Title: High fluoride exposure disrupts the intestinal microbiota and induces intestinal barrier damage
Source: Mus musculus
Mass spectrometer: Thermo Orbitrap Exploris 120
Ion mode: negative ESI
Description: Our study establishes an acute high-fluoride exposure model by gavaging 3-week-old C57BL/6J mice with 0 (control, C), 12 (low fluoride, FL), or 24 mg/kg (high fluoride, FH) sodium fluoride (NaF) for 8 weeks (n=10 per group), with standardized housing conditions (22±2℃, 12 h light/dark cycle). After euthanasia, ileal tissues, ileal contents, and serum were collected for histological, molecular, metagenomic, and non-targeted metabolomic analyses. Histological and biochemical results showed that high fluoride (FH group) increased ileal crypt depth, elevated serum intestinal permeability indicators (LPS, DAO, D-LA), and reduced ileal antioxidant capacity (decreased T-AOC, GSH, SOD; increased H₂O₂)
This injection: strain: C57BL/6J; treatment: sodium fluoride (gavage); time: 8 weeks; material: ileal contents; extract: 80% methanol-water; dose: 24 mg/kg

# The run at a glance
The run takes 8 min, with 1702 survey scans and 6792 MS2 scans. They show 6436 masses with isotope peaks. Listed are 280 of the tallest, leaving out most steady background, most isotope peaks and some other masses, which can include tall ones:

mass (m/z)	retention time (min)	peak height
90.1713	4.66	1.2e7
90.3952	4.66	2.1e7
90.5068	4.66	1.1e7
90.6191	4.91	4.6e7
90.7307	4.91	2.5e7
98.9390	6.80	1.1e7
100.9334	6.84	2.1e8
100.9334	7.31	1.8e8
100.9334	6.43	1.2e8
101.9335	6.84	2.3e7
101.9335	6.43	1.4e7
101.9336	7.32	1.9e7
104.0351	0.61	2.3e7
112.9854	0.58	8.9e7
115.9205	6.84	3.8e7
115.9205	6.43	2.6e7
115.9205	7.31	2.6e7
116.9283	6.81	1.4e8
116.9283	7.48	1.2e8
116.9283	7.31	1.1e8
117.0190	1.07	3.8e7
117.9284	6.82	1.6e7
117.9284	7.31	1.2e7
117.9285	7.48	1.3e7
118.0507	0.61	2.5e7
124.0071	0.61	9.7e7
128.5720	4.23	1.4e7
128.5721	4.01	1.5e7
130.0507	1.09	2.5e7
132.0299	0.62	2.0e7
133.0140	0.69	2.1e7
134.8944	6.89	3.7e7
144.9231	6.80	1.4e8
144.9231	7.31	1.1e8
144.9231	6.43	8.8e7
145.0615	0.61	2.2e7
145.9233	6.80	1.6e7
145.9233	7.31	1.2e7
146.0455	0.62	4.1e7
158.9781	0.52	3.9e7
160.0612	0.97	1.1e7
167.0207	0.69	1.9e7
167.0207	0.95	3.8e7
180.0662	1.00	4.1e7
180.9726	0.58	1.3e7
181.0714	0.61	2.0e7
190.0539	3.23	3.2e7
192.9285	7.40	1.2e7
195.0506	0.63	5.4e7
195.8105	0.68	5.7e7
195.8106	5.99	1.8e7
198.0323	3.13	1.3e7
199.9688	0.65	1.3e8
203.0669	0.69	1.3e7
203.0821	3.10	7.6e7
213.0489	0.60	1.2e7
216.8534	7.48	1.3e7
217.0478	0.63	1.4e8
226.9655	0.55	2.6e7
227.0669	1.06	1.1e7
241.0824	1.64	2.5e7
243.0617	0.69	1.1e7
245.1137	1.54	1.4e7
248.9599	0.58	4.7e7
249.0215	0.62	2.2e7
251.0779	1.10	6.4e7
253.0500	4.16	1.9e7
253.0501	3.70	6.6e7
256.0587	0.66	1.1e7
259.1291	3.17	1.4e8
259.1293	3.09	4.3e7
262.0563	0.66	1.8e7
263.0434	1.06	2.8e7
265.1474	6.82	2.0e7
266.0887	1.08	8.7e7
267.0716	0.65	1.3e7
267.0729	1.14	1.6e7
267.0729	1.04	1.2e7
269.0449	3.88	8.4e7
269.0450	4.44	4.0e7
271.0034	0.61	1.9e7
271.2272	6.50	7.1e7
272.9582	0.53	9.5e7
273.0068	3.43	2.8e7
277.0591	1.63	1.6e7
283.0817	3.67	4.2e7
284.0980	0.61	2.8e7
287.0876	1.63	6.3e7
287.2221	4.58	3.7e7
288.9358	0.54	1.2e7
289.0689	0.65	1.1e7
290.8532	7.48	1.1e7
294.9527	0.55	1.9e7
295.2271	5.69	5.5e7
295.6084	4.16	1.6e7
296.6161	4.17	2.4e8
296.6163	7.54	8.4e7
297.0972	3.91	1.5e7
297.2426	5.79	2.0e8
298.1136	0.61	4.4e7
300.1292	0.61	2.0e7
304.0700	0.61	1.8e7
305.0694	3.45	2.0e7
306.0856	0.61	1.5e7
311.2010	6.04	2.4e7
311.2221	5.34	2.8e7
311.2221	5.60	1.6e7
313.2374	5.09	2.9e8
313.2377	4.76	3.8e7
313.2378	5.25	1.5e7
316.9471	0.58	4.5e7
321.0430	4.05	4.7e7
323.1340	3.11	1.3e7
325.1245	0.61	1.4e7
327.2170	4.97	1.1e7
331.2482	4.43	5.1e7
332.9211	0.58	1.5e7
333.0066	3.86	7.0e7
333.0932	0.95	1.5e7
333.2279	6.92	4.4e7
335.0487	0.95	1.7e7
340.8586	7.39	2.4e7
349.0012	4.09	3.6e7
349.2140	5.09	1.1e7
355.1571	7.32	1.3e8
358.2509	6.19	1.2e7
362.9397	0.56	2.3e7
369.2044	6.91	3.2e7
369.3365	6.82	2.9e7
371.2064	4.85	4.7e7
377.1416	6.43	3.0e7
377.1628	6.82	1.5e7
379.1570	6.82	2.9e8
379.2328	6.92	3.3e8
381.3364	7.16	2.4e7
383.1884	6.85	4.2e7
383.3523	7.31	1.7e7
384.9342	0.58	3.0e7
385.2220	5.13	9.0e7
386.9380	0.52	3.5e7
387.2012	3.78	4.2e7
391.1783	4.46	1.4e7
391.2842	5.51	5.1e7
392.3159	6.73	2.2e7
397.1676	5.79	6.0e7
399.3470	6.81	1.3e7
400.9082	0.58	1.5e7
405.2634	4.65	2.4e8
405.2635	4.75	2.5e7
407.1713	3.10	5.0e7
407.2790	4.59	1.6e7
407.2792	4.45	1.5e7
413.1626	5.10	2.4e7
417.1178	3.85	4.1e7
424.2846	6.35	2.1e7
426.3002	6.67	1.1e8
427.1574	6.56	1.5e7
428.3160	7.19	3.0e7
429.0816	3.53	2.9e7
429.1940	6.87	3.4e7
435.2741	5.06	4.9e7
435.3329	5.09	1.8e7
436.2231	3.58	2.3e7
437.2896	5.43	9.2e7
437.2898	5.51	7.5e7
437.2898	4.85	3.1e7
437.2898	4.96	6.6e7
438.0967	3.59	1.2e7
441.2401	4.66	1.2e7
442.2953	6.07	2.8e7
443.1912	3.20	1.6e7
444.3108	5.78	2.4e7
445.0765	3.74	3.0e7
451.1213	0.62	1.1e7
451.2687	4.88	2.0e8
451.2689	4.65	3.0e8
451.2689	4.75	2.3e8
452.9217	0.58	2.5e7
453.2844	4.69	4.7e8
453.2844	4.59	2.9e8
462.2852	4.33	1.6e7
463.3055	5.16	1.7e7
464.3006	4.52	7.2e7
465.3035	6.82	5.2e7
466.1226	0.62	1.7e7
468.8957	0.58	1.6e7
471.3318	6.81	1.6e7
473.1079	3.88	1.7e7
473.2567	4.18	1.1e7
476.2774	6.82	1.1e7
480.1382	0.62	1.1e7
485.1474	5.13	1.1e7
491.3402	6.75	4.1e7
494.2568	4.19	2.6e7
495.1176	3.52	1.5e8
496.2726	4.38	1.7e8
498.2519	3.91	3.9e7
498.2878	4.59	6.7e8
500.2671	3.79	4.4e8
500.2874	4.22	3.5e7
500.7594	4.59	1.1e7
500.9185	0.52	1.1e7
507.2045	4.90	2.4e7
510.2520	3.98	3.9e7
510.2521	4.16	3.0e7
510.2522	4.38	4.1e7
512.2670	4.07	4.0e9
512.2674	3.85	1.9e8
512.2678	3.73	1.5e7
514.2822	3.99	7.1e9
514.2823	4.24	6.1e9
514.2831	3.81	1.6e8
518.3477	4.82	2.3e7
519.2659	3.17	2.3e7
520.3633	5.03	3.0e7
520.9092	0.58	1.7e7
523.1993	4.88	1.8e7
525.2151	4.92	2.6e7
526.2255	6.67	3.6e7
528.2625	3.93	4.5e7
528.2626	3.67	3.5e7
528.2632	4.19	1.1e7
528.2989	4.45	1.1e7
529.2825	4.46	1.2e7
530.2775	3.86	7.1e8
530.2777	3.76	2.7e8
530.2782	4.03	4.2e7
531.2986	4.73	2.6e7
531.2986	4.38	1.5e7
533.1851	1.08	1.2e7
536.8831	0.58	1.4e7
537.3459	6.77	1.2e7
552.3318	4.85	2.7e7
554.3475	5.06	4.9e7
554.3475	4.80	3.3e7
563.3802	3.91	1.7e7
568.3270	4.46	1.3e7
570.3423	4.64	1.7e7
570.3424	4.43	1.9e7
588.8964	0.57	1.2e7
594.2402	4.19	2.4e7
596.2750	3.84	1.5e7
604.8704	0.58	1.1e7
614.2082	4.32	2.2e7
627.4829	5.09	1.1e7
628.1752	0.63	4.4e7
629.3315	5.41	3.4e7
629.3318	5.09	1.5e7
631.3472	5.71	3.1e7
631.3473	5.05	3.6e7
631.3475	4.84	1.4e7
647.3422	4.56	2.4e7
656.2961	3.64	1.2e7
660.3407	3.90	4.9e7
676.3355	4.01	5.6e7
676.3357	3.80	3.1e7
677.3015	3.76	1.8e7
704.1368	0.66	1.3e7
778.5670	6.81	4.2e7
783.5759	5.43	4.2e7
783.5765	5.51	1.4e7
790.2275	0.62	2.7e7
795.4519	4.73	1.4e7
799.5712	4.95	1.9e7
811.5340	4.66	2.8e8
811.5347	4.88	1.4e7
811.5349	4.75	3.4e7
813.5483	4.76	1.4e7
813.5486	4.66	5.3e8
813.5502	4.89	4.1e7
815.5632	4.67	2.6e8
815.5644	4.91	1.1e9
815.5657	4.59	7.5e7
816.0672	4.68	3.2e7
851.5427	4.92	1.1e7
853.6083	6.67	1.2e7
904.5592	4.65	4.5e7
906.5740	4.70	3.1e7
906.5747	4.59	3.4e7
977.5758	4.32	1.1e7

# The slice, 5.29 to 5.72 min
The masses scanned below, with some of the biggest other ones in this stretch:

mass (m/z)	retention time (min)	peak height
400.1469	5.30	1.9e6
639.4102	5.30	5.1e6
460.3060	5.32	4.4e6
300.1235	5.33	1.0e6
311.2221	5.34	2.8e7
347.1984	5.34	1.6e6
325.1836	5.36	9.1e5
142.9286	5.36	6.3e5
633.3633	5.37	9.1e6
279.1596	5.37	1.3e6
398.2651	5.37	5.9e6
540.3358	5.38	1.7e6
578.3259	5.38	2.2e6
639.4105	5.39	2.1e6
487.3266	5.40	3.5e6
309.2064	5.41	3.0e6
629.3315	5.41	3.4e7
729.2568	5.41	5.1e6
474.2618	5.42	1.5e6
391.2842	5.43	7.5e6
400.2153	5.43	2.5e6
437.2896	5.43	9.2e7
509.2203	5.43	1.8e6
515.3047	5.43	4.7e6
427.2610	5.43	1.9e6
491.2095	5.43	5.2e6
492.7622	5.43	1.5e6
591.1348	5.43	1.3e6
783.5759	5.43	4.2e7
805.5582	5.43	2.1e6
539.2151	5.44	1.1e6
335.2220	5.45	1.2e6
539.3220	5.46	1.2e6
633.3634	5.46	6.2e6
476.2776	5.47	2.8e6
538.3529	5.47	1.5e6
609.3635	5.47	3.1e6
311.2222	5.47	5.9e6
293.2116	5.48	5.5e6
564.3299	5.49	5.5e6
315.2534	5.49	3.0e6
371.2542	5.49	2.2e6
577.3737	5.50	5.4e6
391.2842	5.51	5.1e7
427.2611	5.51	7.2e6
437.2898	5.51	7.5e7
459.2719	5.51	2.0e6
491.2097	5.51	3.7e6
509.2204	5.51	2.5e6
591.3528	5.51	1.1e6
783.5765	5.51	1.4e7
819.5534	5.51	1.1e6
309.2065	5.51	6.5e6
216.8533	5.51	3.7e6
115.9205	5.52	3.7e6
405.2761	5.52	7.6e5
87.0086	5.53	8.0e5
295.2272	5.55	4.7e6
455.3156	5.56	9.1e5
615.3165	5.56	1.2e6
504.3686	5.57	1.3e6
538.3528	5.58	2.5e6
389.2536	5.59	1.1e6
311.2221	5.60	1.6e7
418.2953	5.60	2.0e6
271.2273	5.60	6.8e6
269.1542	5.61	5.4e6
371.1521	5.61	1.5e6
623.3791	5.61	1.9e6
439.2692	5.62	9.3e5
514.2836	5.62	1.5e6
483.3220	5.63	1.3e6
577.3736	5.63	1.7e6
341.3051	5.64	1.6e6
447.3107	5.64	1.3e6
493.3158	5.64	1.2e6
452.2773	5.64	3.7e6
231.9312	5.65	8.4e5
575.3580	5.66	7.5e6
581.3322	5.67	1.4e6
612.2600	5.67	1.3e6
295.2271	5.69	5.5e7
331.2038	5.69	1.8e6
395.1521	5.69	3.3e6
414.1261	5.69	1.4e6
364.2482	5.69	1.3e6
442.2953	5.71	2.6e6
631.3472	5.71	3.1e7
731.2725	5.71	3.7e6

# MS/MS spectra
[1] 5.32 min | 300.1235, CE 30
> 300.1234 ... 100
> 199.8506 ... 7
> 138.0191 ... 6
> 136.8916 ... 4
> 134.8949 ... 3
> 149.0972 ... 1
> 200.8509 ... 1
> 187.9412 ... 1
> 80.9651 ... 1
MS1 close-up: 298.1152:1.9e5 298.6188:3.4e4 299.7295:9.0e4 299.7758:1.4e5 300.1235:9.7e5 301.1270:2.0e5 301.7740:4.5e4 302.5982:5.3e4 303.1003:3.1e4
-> No formula scored well. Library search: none.

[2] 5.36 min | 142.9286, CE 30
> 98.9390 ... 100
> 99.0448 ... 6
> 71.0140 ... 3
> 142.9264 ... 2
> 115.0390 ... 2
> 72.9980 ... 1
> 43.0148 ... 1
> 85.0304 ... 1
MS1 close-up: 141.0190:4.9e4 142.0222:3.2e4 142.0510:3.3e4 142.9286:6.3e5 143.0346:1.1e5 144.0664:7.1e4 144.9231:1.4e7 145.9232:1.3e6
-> Likely inorganic or metal-containing ion.

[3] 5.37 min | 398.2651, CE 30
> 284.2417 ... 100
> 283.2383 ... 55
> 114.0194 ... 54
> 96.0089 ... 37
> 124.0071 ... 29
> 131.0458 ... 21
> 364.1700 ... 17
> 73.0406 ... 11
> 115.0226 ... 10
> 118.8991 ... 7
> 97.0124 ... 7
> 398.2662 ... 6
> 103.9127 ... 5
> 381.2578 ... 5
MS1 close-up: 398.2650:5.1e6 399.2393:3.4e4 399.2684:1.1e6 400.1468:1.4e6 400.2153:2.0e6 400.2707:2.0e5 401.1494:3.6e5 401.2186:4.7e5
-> The ion is C20H36N3O5-.
Assigned peaks:
73.0406 = C2H5N2O-
96.0089 = C4H2NO2-
114.0194 = C4H4NO3-
131.0458 = C4H7N2O3-
283.2383 = C16H31N2O2-
398.2662 = C20H36N3O5- (precursor)

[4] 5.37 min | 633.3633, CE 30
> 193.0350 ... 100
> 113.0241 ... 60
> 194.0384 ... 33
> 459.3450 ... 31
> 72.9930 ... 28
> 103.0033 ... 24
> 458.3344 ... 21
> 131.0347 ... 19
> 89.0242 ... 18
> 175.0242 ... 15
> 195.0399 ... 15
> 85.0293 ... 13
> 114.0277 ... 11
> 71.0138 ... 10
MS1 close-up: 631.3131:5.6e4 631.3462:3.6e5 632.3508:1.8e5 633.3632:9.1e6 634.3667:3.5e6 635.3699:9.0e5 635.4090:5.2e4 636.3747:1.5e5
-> Ion C35H53O10-, likely [M-H]- of C35H54O10; structure open.
Assigned peaks:
71.0138 = C3H3O2-
72.9930 = C2HO3-
85.0293 = C4H5O2-
89.0242 = C3H5O3-
103.0033 = C3H3O4-
113.0241 = C5H5O3-
131.0347 = C5H7O4-
175.0242 = C6H7O6-
193.0350 = C6H9O7-

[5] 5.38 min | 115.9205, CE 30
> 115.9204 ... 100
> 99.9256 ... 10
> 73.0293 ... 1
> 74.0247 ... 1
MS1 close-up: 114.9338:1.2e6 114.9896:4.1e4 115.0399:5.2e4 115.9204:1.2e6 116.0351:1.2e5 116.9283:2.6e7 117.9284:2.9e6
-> Likely inorganic or metal-containing ion. This scan alone may not settle the call.

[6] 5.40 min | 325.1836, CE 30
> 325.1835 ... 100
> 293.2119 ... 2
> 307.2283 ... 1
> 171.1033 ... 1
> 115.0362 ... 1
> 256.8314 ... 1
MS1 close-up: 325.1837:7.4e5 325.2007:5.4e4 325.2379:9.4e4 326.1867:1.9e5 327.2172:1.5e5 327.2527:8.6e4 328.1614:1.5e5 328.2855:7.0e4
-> Tentative composition C18H29O3S-. This scan alone may not settle the call.

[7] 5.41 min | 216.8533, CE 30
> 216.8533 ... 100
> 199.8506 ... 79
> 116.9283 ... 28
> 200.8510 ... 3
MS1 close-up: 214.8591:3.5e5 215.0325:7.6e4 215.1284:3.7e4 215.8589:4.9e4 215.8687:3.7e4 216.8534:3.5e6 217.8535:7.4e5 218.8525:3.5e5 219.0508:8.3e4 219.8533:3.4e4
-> Likely inorganic or metal-containing ion.

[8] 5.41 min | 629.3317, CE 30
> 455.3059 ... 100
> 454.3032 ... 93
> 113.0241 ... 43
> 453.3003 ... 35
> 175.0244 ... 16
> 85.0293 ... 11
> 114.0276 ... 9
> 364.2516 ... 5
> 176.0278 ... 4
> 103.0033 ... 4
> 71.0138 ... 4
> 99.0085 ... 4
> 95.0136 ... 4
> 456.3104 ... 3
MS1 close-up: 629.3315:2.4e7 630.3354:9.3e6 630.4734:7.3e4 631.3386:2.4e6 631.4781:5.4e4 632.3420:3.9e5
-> Losses from the precursor: C6H8O6 to 453.3003. No formula scored well. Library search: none.

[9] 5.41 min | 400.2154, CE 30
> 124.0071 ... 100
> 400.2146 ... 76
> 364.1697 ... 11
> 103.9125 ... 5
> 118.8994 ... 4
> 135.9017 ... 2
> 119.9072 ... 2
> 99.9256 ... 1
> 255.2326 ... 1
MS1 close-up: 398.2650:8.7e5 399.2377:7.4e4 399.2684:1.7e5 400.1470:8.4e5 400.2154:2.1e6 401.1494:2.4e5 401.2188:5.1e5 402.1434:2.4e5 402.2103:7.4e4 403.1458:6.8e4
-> Tentative composition C20H34NO5S-.
Assigned peaks:
124.0071 = C2H6NO3S-
364.1697 = C20H28O4S-•
400.2146 = C20H34NO5S- (precursor)

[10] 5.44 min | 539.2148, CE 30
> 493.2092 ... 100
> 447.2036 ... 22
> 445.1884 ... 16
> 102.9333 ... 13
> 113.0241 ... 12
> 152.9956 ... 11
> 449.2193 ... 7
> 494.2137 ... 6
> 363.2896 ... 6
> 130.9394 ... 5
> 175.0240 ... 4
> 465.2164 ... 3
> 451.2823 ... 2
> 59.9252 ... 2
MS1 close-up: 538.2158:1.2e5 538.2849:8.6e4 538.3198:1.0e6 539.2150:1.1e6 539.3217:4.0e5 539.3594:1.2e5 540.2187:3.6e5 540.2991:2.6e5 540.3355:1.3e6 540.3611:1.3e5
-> Losses from the precursor: CH2O2 to 493.2092. Ranked ion formulas (unconfirmed): C26H36ClN2O8- 0.34. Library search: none.

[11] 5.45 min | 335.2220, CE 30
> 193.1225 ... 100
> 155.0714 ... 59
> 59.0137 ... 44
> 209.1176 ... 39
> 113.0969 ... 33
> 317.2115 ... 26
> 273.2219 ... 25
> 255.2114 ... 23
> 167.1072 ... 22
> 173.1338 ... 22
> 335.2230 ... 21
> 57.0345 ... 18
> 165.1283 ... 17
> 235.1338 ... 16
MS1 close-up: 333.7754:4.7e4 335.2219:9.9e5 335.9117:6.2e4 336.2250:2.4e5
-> Tentatively the lipid FA 20:4;O2 (C20H32O4, [M-H]-).
Assigned peaks:
57.0345 = C3H5O-
59.0137 = C2H3O2-
113.0969 = C7H13O-
155.0714 = C8H11O3-
165.1283 = C11H17O-
167.1072 = C10H15O2-
173.1338 = C13H17-
193.1225 = C12H17O2-
209.1176 = C12H17O3-
235.1338 = C14H19O3-
255.2114 = C19H27-
273.2219 = C19H29O-
317.2115 = C20H29O3-
335.2230 = C20H31O4- (precursor)

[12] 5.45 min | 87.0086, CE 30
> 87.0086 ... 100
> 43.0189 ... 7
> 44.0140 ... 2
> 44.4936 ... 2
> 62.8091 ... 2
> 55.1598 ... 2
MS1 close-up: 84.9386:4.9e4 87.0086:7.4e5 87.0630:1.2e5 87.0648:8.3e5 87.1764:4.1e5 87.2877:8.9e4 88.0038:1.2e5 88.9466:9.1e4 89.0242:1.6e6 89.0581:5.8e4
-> The ion is C3H3O3-. This scan alone may not settle the call. The spectrum may be mixed.

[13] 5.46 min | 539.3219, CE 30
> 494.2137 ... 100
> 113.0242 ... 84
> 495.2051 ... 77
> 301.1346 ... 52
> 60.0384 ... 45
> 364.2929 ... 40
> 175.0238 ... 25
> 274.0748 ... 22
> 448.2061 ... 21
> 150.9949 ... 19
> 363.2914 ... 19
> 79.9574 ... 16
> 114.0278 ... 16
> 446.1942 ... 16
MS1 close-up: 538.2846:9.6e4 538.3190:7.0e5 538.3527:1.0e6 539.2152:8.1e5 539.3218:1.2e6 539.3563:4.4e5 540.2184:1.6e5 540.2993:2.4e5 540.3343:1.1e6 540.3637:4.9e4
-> Tentative composition C29H47O9-. This scan alone may not settle the call. Much of the strong signal is not assigned to this ion. The spectrum may be mixed.

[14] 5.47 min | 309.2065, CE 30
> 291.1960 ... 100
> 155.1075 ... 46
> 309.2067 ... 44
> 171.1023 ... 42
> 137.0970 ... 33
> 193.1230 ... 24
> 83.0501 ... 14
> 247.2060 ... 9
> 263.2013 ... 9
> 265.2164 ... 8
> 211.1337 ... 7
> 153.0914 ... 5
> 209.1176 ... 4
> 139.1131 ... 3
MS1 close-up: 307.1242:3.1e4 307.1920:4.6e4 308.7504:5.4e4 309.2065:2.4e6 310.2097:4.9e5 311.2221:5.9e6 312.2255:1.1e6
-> The ion is C18H29O4-. Class: Fatty Acyls.
Assigned peaks:
83.0501 = C5H7O-
137.0970 = C9H13O-
153.0914 = C9H13O2-
155.1075 = C9H15O2-
171.1023 = C9H15O3-
193.1230 = C12H17O2-
211.1337 = C12H19O3-
247.2060 = C17H27O-
263.2013 = C17H27O2-
265.2164 = C17H29O2-
291.1960 = C18H27O3-
309.2067 = C18H29O4- (precursor)

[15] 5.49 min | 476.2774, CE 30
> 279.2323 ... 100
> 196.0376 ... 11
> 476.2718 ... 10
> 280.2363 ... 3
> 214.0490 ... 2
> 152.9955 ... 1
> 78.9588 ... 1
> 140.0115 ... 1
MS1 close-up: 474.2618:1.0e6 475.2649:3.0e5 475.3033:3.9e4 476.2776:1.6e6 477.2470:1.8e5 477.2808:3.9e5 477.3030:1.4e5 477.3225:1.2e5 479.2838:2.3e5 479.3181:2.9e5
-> Lipid: LPE 18:2 (C23H44NO7P, [M-H]-).
Assigned peaks:
196.0376 = C5H11NO5P-
279.2323 = C18H31O2-
476.2718 = C23H43NO7P- (precursor)

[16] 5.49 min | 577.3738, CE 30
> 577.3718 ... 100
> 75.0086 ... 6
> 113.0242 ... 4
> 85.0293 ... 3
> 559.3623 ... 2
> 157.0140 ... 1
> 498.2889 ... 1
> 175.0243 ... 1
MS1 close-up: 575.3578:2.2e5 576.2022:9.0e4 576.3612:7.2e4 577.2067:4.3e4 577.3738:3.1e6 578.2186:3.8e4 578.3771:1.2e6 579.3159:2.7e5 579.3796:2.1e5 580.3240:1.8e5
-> Ion C33H53O8-, likely [M-H]- of C33H54O8; structure open. Class: Steroids and steroid derivatives.
Possible structures for C33H54O8 [M-H]- (probability):
CC(C)CC(=O)CC(C)C1CCC2C3CCC4CC(OC5OC(C(=O)O)C(O)C(O)C5O)CCC4(C)C3CCC12C (0.05)
CC(CCCC(C)(C)O)C1CCC2C3CC=C4CC(OC5OC(C(=O)O)C(O)C(O)C5O)CCC4(C)C3CCC12C (in silico) (0.05)
something else (0.90)
Assigned peaks:
75.0086 = C2H3O3-
85.0293 = C4H5O2-
113.0242 = C5H5O3-
157.0140 = C6H5O5-
175.0243 = C6H7O6-
559.3623 = C33H51O7-
577.3718 = C33H53O8- (precursor)

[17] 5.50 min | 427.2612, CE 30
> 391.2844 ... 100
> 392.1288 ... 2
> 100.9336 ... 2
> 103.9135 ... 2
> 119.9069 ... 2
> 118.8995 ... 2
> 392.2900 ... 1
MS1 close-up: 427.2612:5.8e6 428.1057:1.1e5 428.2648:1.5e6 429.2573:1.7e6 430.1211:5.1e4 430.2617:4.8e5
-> Tentatively ChenoDeoxyCholic acid, CC(CCC(=O)O)C1CCC2C3C(O)CC4CC(O)CCC4(C)C3CCC12C or a related isomer (C24H40O4, [M+Cl]-). Class: Steroids and steroid derivatives.
Possible structures for C24H40O4 [M+Cl]- (probability):
ChenoDeoxyCholic acid, CC(CCC(=O)O)C1CCC2C3C(O)CC4CC(O)CCC4(C)C3CCC12C (0.21)
Deoxycholic acid, CC(CCC(=O)O)C1CCC2C3CCC4CC(O)CCC4(C)C3CC(O)C12C (0.15)
Hyodeoxycholic acid, CC(CCC(=O)O)C1CCC2C3CC(O)C4CC(O)CCC4(C)C3CCC12C (0.07)
CC(CC(O)C(=O)O)C1CCC2C3CCC4CC(O)CCC4(C)C3CCC12C (0.05)
CC(CCC(=O)O)C1CCC2C3CCC4CC(O)CCC4(C)C3C(O)CC12C (0.04)
something else (0.48)
Assigned peaks:
391.2844 = C24H39O4-

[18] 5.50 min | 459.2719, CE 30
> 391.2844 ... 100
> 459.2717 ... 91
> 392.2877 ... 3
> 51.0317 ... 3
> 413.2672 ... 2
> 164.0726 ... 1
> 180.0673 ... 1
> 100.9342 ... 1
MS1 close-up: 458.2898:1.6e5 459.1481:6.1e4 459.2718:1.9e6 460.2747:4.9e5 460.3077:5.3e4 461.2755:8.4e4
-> Comes out with scan 17, and together they fit one molecule, C24H40O4, as [M+Cl]- there and [M-H+HCOONa]- here. The ion is then C25H40NaO6-.
Assigned peaks:
391.2844 = C24H39O4-
459.2717 = C25H40NaO6- (precursor)

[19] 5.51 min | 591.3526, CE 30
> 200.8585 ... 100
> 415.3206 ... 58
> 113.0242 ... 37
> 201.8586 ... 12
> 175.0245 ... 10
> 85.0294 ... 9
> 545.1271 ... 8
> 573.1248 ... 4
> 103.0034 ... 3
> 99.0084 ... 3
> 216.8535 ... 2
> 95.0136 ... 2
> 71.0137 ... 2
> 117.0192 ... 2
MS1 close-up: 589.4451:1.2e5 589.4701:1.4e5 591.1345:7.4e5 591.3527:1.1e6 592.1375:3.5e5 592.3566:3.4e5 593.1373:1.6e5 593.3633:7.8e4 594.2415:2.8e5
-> Tentative composition C33H51O9-. Much of the strong signal is not assigned to this ion.

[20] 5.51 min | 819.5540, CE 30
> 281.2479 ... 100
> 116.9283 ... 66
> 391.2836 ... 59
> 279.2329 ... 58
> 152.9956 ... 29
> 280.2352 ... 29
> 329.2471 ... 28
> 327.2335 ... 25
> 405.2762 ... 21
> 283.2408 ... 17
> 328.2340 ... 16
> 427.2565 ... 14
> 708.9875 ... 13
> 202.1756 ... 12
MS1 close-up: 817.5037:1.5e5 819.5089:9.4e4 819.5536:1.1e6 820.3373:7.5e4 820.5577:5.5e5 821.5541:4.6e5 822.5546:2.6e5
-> Tentative composition C48H80ClO8-. This ion alone may not settle the call.
Assigned peaks:
152.9956 = C4H6ClO4-
279.2329 = C18H31O2-
281.2479 = C18H33O2-
329.2471 = C22H33O2-
391.2836 = C24H39O4-
405.2762 = C22H42ClO4-

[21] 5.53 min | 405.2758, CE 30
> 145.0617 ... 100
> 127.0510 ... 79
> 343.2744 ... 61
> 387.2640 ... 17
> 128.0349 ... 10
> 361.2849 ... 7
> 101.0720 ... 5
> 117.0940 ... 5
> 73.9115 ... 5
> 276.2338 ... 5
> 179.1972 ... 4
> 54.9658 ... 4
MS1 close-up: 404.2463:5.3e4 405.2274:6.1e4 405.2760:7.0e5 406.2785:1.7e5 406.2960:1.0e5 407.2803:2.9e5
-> Elutes with scan 20, whose fragments include this mass, so it may be a piece formed before the scan. Without that clue: Ranked ion formulas (unconfirmed): C23H37N2O4- 0.76. Top candidate: [M-H]- of C23H38N2O4. Assuming C23H37N2O4-: assigned ions: 387.2640 C23H35N2O3-, 361.2849 C22H37N2O2-, 343.2744 C22H35N2O-, 145.0617 C5H9N2O3-, 128.0349 C5H6NO3-, 127.0510 C5H7N2O2-, 101.0720 C4H9N2O-. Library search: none.

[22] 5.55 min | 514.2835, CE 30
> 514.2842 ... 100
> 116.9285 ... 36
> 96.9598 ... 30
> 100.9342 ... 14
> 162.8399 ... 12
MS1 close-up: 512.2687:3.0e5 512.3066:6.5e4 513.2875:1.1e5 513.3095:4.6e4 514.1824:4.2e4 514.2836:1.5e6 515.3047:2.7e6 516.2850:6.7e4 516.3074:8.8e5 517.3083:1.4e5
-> Tentative composition C26H44NO7S-. Possibly formed in the source.

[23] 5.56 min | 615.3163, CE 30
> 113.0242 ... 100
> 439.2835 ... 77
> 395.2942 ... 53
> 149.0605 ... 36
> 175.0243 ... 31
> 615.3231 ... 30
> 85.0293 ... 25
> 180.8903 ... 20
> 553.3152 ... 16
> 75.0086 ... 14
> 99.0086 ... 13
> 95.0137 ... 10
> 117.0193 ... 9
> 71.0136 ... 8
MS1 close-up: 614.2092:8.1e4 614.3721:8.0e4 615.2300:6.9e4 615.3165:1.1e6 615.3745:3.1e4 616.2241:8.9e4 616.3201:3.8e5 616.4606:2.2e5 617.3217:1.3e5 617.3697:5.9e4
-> The ion is C34H47O10-.
Assigned peaks:
71.0136 = C3H3O2-
75.0086 = C2H3O3-
85.0293 = C4H5O2-
95.0137 = C5H3O2-
99.0086 = C4H3O3-
113.0242 = C5H5O3-
117.0193 = C4H5O4-
149.0605 = C9H9O2-
175.0243 = C6H7O6-
395.2942 = C27H39O2-
439.2835 = C28H39O4-
553.3152 = C33H45O7-
615.3231 = C34H47O10- (precursor)

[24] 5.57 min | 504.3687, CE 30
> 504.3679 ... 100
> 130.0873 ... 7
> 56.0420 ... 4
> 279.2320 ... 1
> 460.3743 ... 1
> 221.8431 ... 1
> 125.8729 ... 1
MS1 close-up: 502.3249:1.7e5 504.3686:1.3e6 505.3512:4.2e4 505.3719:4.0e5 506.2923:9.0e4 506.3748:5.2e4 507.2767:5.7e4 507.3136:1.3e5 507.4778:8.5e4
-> Ion C30H50NO5-, likely [M-H]- of C30H51NO5; structure open. Class: Steroids and steroid derivatives.
Possible structures for C30H51NO5 [M-H]- (probability):
leucinodeoxycholic acid, CC(C)CC(NC(=O)CCC(C)C1CCC2C3CCC4CC(O)CCC4(C)C3CC(O)C12C)C(=O)O (0.06)
CC(CCC(=O)NCCCCCC(=O)O)C1CCC2C3C(O)CC4CC(O)CCC4(C)C3CCC12C (0.05)
Leucine conjugated chenodeoxycholic acid, CC(C)CC(NC(=O)CCC(C)C1CCC2C3C(O)CC4CC(O)CCC4(C)C3CCC12C)C(=O)O (0.04)
CC(C)CC(NC(=O)CCC(C)C1CCC2C3CC(O)C4CC(O)CCC4(C)C3CCC12C)C(=O)O (in silico) (0.03)
something else (0.82)
Assigned peaks:
130.0873 = C6H12NO2-
279.2320 = C18H31O2-
504.3679 = C30H50NO5- (precursor)

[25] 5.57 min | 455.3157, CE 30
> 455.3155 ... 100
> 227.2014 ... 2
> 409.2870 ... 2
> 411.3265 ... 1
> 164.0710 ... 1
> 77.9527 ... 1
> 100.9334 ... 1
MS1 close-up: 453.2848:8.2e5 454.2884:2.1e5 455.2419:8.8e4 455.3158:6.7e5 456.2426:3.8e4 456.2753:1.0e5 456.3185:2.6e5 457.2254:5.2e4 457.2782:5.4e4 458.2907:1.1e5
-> Tentative composition C29H43O4-. This scan alone may not settle the call.

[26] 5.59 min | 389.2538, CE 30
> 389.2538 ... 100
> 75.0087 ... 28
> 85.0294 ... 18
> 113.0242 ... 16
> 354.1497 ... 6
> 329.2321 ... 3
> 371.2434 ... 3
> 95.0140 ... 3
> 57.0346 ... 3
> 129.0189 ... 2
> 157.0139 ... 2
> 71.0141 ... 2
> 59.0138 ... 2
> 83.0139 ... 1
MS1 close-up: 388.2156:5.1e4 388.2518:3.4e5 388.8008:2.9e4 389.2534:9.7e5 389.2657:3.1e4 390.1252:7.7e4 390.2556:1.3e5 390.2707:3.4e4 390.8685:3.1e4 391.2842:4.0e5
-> The ion is C20H37O7-. Class: Fatty Acyls.
Assigned peaks:
57.0346 = C3H5O-
59.0138 = C2H3O2-
71.0141 = C3H3O2-
75.0087 = C2H3O3-
83.0139 = C4H3O2-
85.0294 = C4H5O2-
95.0140 = C5H3O2-
113.0242 = C5H5O3-
129.0189 = C5H5O4-
157.0139 = C6H5O5-
329.2321 = C18H33O5-
371.2434 = C20H35O6-
389.2538 = C20H37O7- (precursor)

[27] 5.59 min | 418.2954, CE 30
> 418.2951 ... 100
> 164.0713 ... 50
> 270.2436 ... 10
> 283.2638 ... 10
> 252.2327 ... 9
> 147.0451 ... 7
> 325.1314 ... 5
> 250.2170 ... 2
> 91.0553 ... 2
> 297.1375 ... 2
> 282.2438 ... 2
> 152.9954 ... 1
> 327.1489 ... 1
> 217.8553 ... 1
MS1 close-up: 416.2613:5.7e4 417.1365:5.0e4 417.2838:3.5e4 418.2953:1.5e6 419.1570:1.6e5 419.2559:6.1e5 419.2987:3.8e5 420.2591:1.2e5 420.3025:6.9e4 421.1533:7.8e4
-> Ion C25H40NO4-, likely [M-H]- of C25H41NO4; structure open. Class: Carboxylic acids and derivatives.
Assigned peaks:
91.0553 = C7H7-
147.0451 = C9H7O2-
164.0713 = C9H10NO2-
250.2170 = C16H28NO-
252.2327 = C16H30NO-
270.2436 = C16H32NO2-
283.2638 = C18H35O2-
418.2951 = C25H40NO4- (precursor)

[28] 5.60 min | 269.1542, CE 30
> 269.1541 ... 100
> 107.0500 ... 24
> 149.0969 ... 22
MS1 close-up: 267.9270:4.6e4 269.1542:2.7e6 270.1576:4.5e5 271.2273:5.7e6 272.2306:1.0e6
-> Ion C18H21O2-, likely [M-H]- of C18H22O2; structure open. Class: Benzene and substituted derivatives.
Assigned peaks:
107.0500 = C7H7O-
149.0969 = C10H13O-
269.1541 = C18H21O2- (precursor)

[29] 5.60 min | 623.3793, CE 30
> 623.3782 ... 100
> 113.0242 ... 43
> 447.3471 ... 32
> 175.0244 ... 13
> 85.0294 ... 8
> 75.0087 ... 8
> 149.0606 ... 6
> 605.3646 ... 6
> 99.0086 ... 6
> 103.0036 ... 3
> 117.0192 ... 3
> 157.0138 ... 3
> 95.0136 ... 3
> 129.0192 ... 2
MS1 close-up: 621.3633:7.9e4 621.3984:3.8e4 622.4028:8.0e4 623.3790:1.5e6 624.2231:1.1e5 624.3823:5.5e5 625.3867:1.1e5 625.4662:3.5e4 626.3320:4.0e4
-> The ion is C34H55O10-.
Assigned peaks:
75.0087 = C2H3O3-
85.0294 = C4H5O2-
95.0136 = C5H3O2-
99.0086 = C4H3O3-
103.0036 = C3H3O4-
113.0242 = C5H5O3-
117.0192 = C4H5O4-
129.0192 = C5H5O4-
149.0606 = C9H9O2-
157.0138 = C6H5O5-
175.0244 = C6H7O6-
447.3471 = C28H47O4-
623.3782 = C34H55O10- (precursor)

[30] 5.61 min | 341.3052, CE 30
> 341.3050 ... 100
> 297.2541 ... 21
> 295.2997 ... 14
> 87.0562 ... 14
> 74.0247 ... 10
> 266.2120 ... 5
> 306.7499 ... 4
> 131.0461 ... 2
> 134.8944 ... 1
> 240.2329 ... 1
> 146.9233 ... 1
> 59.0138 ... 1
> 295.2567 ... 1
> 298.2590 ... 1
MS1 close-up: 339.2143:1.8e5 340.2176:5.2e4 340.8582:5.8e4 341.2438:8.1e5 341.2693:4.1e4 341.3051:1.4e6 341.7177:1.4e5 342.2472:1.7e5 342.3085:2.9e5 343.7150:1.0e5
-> The ion is C21H41O3-.

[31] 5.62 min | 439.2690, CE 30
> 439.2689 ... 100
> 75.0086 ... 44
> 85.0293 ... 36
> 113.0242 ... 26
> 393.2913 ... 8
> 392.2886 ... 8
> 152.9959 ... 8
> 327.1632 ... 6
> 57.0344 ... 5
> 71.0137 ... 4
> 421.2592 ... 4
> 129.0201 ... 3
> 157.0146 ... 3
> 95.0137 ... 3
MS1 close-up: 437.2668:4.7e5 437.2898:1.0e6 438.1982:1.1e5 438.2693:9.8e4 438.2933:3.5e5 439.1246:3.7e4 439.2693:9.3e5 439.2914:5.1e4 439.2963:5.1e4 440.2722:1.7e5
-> Ion C24H39O7-, likely [M-H]- of C24H40O7; structure open.
Assigned peaks:
57.0344 = C3H5O-
71.0137 = C3H3O2-
75.0086 = C2H3O3-
85.0293 = C4H5O2-
95.0137 = C5H3O2-
113.0242 = C5H5O3-
157.0146 = C6H5O5-
421.2592 = C24H37O6-
439.2689 = C24H39O7- (precursor)

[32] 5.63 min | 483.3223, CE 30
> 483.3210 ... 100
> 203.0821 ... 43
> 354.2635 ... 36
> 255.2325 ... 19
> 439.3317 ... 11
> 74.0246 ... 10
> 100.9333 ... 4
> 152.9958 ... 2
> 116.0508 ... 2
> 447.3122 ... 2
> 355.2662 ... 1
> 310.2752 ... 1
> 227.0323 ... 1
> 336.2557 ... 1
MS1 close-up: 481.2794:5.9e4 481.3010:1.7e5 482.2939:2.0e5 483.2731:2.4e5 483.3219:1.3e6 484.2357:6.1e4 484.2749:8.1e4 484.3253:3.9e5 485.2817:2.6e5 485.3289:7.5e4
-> Ion C29H43N2O4-, likely [M-H]- of C29H44N2O4; structure open. Class: Carboxylic acids and derivatives.
Assigned peaks:
74.0246 = C2H4NO2-
116.0508 = C8H6N-
203.0821 = C11H11N2O2-
255.2325 = C16H31O2-
354.2635 = C20H36NO4-
439.3317 = C28H43N2O2-
483.3210 = C29H43N2O4- (precursor)

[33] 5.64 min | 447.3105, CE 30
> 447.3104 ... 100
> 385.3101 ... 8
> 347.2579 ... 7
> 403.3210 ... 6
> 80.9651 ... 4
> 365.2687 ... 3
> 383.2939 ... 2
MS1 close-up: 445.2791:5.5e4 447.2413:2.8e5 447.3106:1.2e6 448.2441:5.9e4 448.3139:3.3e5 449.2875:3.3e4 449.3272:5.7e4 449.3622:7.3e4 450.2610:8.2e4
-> The ion is C27H43O5-. Class: Steroids and steroid derivatives.
Assigned peaks:
347.2579 = C22H35O3-
365.2687 = C22H37O4-
383.2939 = C26H39O2-
385.3101 = C26H41O2-
403.3210 = C26H43O3-
447.3104 = C27H43O5- (precursor)

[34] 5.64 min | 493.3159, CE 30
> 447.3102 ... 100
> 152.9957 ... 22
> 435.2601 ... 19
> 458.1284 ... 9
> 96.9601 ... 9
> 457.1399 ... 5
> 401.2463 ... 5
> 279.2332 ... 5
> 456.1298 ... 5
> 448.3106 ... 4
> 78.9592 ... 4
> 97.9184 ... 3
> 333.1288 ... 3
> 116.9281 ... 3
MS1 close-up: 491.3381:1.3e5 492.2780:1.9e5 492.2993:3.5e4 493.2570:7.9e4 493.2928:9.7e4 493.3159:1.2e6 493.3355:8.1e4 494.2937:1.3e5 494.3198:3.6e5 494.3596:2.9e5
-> The ion is C28H45O7-. Class: Steroids and steroid derivatives.
Assigned peaks:
279.2332 = C18H31O2-
447.3102 = C27H43O5-

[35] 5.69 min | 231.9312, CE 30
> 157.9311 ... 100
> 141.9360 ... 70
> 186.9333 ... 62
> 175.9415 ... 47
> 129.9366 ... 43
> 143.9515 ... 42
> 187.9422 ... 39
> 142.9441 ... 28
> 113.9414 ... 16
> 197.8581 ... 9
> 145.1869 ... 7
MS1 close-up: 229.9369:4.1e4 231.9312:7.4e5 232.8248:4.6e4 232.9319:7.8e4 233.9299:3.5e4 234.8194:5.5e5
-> Likely inorganic or metal-containing ion.

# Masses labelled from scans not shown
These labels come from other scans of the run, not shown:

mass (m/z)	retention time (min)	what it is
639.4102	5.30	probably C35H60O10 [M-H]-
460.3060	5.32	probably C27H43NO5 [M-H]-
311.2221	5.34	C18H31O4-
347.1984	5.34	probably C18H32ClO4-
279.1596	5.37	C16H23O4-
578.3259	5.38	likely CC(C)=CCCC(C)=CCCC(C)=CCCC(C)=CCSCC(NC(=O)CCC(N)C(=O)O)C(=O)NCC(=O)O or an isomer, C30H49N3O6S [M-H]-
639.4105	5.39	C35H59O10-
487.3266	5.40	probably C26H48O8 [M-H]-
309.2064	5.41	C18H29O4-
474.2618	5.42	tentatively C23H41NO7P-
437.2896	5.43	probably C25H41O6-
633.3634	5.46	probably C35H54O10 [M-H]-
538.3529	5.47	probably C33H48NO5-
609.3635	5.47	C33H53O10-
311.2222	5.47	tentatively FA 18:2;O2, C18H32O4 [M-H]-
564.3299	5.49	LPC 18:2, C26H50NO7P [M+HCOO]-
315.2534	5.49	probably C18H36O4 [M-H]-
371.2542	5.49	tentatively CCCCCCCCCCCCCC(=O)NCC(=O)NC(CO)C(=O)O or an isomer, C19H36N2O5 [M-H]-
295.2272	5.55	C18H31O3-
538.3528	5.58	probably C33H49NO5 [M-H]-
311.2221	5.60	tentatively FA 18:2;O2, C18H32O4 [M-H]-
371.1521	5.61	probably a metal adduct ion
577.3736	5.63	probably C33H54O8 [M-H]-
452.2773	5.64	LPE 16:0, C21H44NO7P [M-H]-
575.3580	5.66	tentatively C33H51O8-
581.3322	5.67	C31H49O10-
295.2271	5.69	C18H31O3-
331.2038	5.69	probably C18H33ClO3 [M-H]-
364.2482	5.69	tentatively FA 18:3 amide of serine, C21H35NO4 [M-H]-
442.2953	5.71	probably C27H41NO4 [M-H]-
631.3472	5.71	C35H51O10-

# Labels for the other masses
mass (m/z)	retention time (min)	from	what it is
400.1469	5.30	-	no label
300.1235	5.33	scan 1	no label
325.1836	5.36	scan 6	tentatively C18H29O3S-
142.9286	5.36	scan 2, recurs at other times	probably an inorganic or metal-containing ion (perhaps background, or a peak's tail)
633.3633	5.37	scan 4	probably C35H54O10 [M-H]-
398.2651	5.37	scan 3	C20H36N3O5-
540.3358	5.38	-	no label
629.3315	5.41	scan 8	no label
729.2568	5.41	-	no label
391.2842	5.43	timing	probably [M-H]- of the molecule that gives 437.2896 (C24H40O4)
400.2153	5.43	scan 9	tentatively C20H34NO5S-
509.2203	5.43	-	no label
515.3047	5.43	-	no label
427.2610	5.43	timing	probably [M+Cl]- of the molecule that gives 437.2896 (C24H40O4)
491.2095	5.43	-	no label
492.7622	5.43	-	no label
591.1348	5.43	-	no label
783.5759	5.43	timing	probably [2M-H]- of the molecule that gives 437.2896 (C24H40O4)
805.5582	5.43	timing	probably [2M+Na-2H]- of the molecule that gives 437.2896 (C24H40O4)
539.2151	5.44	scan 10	no label
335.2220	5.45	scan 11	tentatively FA 20:4;O2, C20H32O4 [M-H]-
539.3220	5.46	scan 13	tentatively C29H47O9- (the spectrum may be mixed)
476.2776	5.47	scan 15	LPE 18:2, C23H44NO7P [M-H]-
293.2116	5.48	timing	probably [M-H-H2O]- of the molecule that gives 311.2222 (tentatively FA 18:2;O2)
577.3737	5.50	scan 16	probably C33H54O8 [M-H]-
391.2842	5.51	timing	probably [M-H]- of the molecule that gives 427.2611 (tentatively ChenoDeoxyCholic acid or an isomer)
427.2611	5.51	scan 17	tentatively ChenoDeoxyCholic acid or an isomer, C24H40O4 [M+Cl]-
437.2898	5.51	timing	probably [M+HCOO]- of the molecule that gives 427.2611 (tentatively ChenoDeoxyCholic acid or an isomer)
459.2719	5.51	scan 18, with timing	probably [M-H+HCOONa]- of the molecule that gives 427.2611 (tentatively ChenoDeoxyCholic acid or an isomer)
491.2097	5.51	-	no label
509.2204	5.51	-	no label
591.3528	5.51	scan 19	tentatively C33H51O9- (the spectrum may be mixed)
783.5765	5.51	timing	probably [2M-H]- of the molecule that gives 427.2611 (tentatively ChenoDeoxyCholic acid or an isomer)
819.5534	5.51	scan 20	tentatively C48H80ClO8-
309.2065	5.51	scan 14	C18H29O4-
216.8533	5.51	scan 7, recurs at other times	probably an inorganic or metal-containing ion (perhaps background, or a peak's tail)
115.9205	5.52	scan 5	probably an inorganic or metal-containing ion
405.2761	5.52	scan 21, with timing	probably an in-source fragment of the molecule that gives 819.5534 (tentatively C48H80ClO8-)
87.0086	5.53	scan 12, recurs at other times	probably C3H3O3- (the spectrum may be mixed) (perhaps background, or a peak's tail)
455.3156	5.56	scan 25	tentatively C29H43O4-
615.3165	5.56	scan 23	C34H47O10-
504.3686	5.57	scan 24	probably C30H51NO5 [M-H]-
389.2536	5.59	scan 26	C20H37O7-
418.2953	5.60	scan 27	probably C25H41NO4 [M-H]-
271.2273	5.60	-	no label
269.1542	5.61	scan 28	probably C18H22O2 [M-H]-
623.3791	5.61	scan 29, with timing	probably [M+HCOO]- of the molecule that gives 577.3736 (C33H54O8)
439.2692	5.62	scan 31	probably C24H40O7 [M-H]-
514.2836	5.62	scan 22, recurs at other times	tentatively C26H44NO7S- (perhaps background, or a peak's tail)
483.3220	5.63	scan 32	probably C29H44N2O4 [M-H]-
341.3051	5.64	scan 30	probably C21H41O3-
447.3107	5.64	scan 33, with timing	C27H43O5-, probably an in-source fragment of the molecule that gives 493.3158 (C28H45O7-)
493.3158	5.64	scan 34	C28H45O7-
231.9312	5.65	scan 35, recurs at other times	probably an inorganic or metal-containing ion (perhaps background, or a peak's tail)
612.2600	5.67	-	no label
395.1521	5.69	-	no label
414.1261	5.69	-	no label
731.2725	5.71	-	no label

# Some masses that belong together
- At 5.43 min, 5 masses probably come from one molecule, C24H40O4: 437.2896 [M+HCOO]-, 391.2842 [M-H]-, 427.2610 [M+Cl]-, 783.5759 [2M-H]- and 805.5582 [2M+Na-2H]-.
- At 5.47 min, 2 masses probably come from one molecule, tentatively FA 18:2;O2 (C18H32O4): 311.2222 [M-H]- and 293.2116 [M-H-H2O]-.
- At 5.51 min, 5 masses probably come from one molecule, tentatively ChenoDeoxyCholic acid or an isomer (C24H40O4): 427.2611 [M+Cl]-, 391.2842 [M-H]-, 437.2898 [M+HCOO]-, 459.2719 [M-H+HCOONa]- and 783.5765 [2M-H]-.
- At 5.63 min, 2 masses probably come from one molecule, C33H54O8: 577.3736 [M-H]- and 623.3791 [M+HCOO]-.